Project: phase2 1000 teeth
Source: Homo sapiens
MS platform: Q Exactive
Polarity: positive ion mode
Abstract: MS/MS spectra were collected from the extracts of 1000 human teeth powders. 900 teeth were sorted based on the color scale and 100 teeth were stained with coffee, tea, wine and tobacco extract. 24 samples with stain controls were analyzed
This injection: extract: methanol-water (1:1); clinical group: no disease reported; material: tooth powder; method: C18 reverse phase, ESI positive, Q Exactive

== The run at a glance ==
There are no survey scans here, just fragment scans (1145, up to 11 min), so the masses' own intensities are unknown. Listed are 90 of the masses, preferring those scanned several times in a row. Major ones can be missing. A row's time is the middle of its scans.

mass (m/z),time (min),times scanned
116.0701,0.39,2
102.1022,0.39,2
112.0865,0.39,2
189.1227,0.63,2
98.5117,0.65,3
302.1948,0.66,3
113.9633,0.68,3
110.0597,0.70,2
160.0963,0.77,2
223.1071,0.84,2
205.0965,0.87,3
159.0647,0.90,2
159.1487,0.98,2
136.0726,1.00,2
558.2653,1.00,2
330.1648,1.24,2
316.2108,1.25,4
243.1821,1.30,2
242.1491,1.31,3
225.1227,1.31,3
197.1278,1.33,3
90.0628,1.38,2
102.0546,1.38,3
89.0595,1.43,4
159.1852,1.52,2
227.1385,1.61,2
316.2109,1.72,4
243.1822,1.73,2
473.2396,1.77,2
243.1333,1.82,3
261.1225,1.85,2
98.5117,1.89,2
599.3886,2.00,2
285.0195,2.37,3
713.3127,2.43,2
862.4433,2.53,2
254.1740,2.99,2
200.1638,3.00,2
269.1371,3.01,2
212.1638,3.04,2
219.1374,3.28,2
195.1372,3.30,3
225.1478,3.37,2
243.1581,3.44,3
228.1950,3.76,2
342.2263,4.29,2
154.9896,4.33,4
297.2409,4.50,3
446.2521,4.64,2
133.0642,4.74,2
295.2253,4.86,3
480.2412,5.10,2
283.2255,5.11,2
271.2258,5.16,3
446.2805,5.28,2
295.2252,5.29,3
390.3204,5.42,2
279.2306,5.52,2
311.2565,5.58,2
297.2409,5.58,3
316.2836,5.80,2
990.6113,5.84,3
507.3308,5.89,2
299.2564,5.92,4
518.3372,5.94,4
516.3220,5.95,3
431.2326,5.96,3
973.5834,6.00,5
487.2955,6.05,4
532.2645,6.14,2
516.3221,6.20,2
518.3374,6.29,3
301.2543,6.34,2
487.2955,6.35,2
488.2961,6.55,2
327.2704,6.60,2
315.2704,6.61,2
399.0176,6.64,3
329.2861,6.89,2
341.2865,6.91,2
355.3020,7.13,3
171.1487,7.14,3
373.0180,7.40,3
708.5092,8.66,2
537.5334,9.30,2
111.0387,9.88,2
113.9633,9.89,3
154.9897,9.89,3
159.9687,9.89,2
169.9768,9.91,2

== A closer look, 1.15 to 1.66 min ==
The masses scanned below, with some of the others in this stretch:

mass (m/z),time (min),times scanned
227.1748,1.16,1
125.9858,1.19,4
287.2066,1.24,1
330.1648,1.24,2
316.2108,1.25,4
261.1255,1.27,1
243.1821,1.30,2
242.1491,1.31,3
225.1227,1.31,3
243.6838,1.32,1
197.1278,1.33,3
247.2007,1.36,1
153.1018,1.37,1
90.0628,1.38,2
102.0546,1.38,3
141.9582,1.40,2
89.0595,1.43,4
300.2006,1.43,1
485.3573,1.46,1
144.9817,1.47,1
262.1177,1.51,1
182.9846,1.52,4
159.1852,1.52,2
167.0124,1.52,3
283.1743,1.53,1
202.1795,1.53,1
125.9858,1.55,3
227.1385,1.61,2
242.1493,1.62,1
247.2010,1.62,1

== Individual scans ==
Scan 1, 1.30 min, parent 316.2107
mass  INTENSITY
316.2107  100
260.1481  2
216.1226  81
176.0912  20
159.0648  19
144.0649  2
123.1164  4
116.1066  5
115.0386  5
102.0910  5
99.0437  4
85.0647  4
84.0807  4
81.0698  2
[M+H]+ of C16H29NO5; best candidate, uncertain: COC(=O)CCC(=O)OCCN1C(C)(C)CC(O)CC1(C)C.
Peaks:
- 316.2107 = C16H30NO5+ (precursor)
- 216.1226 = C10H18NO4+
- 176.0912 = C7H14NO4+
- 159.0648 = C7H11O4+
- 123.1164 = C9H15+
- 116.1066 = C6H14NO+
- 115.0386 = C5H7O3+
- 102.0910 = C5H12NO+
- 99.0437 = C5H7O2+
- 85.0647 = C5H9O+
- 84.0807 = C5H10N+
Chance of each structure for C16H29NO5 [M+H]+:
- COC(=O)CCC(=O)OCCN1C(C)(C)CC(O)CC1(C)C: 66%
- C=C(CC(=O)OC)OOCCN1C(C)(C)CC(O)CC1(C)C: 6%
- COC(=O)CCC(=O)OCCN1C(C)(C)CCC(O)C1(C)C: 3%
- something else: 25%

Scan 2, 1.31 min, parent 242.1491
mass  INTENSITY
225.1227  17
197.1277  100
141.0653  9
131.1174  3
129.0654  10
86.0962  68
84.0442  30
[M+H]+ of C11H19N3O3; a weak lead is CC(C)CC1NC(=O)C(CCC(N)=O)NC1=O or something close to it. Class: Carboxylic acids and derivatives.
Peaks:
- 225.1227 = C11H17N2O3+ loss of NH3
- 197.1277 = C10H17N2O2+ loss of CH3NO
- 141.0653 = C6H9N2O2+
- 129.0654 = C5H9N2O2+
- 86.0962 = C5H12N+
- 84.0442 = C4H6NO+

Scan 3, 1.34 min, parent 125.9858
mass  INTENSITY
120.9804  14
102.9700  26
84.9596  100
Reads as calcium adduct ion (CaC3H4NO2+).

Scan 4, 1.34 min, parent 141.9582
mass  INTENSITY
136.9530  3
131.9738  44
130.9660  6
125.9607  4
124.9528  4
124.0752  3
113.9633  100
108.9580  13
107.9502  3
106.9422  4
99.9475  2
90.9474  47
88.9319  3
Reads as iron adduct ion (FeC3H4NO2+).

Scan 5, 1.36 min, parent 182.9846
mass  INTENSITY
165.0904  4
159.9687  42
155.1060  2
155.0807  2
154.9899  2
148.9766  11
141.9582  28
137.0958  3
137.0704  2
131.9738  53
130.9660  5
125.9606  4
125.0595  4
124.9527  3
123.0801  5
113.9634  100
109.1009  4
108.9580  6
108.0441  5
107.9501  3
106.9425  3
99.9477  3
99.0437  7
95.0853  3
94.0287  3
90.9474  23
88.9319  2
Reads as iron adduct ion (FeC5H7N2O2+).

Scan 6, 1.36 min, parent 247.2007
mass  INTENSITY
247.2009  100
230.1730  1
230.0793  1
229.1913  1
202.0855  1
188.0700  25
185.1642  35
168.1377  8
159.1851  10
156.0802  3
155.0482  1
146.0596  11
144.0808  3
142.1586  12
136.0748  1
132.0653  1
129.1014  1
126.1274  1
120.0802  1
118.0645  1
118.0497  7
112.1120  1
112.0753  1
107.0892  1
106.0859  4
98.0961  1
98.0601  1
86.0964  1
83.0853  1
Likely formula C12H26N2O3 ([M+H]+, ion C12H27N2O3+). Class: Carboxylic acids and derivatives.
Peaks:
- 247.2009 = C12H27N2O3+ (precursor)
- 185.1642 = C10H21N2O+ loss of C2H6O2
- 168.1377 = C10H18NO+
- 159.1851 = C9H23N2+ loss of C3H4O3
- 142.1586 = C9H20N+
- 120.0802 = C8H10N+
- 118.0497 = C4H8NO3+
- 106.0859 = C4H12NO2+
Chance of each structure for C12H26N2O3 [M+H]+:
- NCCCCCCCCCNC(=O)OCCO (in silico): 13%
- something else: 87%

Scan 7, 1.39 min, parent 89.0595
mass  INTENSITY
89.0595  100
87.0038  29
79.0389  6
Ion formula C4H9O2+; adduct and structure open. This scan alone may not settle the call.

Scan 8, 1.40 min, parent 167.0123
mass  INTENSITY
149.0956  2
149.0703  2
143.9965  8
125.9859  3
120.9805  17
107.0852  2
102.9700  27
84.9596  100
Reads as inorganic or metal-containing ion.

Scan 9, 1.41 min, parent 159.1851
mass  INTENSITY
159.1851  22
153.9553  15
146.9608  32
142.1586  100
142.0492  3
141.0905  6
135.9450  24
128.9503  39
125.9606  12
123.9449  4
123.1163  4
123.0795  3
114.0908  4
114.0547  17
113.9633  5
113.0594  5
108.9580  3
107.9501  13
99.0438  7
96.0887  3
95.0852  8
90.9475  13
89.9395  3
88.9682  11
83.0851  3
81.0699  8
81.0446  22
Likely formula C9H22N2 ([M+H]+, ion C9H23N2+).

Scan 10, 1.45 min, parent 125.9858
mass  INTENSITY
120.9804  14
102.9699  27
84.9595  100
Reads as calcium adduct ion (CaC3H4NO2+).

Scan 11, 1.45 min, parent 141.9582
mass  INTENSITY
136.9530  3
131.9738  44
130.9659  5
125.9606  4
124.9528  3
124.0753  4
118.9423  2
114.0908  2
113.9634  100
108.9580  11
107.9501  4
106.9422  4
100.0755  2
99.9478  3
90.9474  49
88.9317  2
Reads as iron adduct ion (FeC3H4NO2+).

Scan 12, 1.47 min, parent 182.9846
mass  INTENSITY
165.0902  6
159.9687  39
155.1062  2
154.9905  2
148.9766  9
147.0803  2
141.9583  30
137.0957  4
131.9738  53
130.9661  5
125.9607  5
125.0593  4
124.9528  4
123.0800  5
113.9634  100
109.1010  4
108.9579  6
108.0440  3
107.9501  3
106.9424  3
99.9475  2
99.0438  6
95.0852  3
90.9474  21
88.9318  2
Reads as iron adduct ion (FeC5H7N2O2+). This scan alone may not settle the call.

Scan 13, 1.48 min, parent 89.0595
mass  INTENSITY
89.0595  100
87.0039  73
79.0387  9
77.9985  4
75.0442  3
Tentative composition C4H9O2+. This scan alone may not settle the call.

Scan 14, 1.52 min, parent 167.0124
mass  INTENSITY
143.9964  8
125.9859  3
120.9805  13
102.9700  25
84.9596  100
Reads as inorganic or metal-containing ion.

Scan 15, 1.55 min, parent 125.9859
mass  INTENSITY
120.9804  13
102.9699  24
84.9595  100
Reads as calcium adduct ion (CaC3H4NO2+).

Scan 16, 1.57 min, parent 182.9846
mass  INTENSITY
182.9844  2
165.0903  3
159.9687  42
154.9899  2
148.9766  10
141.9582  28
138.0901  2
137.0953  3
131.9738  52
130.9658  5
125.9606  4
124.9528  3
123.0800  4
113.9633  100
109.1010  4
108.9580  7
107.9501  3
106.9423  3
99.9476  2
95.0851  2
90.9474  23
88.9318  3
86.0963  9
Reads as iron adduct ion (FeC5H7N2O2+).

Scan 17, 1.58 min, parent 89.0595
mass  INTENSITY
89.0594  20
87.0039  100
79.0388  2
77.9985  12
Tentative composition C4H9O2+. This scan alone may not settle the call. Much of the strong signal is not assigned to this ion.

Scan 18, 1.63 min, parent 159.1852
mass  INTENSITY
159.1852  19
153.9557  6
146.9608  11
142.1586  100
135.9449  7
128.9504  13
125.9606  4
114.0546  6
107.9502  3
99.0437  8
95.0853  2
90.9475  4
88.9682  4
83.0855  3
Likely formula C9H22N2 ([M+H]+, ion C9H23N2+). Class: Organonitrogen compounds.
Peaks:
- 159.1852 = C9H23N2+ (precursor)
- 142.1586 = C9H20N+ loss of NH3
Chance of each structure for C9H22N2 [M+H]+:
- nonane-1,9-diamine, NCCCCCCCCCN: 43%
- something else: 57%

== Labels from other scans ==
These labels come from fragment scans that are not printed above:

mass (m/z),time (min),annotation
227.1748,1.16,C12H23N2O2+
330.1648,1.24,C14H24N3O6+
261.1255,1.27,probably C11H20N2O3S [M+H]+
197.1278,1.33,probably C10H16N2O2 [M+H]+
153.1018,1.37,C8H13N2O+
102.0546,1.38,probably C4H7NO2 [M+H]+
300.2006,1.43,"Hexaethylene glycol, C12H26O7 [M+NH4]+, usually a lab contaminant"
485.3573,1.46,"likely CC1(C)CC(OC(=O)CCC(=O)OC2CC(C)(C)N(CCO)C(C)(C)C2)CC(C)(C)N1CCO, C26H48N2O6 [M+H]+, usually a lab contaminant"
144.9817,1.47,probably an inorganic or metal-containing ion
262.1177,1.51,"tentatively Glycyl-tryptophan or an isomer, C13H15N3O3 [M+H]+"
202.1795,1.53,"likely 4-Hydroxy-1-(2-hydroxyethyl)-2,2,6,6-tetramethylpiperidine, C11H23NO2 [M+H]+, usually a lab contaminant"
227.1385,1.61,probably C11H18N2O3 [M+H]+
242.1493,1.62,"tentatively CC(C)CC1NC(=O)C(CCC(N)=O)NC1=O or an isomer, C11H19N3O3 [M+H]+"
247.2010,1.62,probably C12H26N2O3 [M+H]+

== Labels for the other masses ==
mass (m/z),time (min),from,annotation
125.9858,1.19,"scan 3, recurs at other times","probably a calcium adduct ion (perhaps background, or a peak's tail)"
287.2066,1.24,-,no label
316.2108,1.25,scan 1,"tentatively COC(=O)CCC(=O)OCCN1C(C)(C)CC(O)CC1(C)C, C16H29NO5 [M+H]+, usually a lab contaminant"
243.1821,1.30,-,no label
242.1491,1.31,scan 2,"tentatively CC(C)CC1NC(=O)C(CCC(N)=O)NC1=O or an isomer, C11H19N3O3 [M+H]+"
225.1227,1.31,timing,probably [M+H-NH3]+ of the molecule that gives 242.1491 (tentatively CC(C)CC1NC(=O)C(CCC(N)=O)NC1=O or an isomer)
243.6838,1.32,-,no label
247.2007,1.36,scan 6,probably C12H26N2O3 [M+H]+
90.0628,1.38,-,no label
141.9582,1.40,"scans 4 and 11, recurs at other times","probably an iron adduct ion (perhaps background, or a peak's tail)"
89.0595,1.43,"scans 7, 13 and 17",probably C4H9O2+
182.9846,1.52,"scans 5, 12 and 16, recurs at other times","probably an iron adduct ion (perhaps background, or a peak's tail)"
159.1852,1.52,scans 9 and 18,probably C9H22N2 [M+H]+
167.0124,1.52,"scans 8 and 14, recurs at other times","probably an inorganic or metal-containing ion (perhaps background, or a peak's tail)"
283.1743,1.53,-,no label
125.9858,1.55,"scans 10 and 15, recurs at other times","probably a calcium adduct ion (perhaps background, or a peak's tail)"

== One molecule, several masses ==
- At 1.31 min, 2 masses probably come from one molecule, tentatively CC(C)CC1NC(=O)C(CCC(N)=O)NC1=O or an isomer (C11H19N3O3): 242.1491 [M+H]+ and 225.1227 [M+H-NH3]+.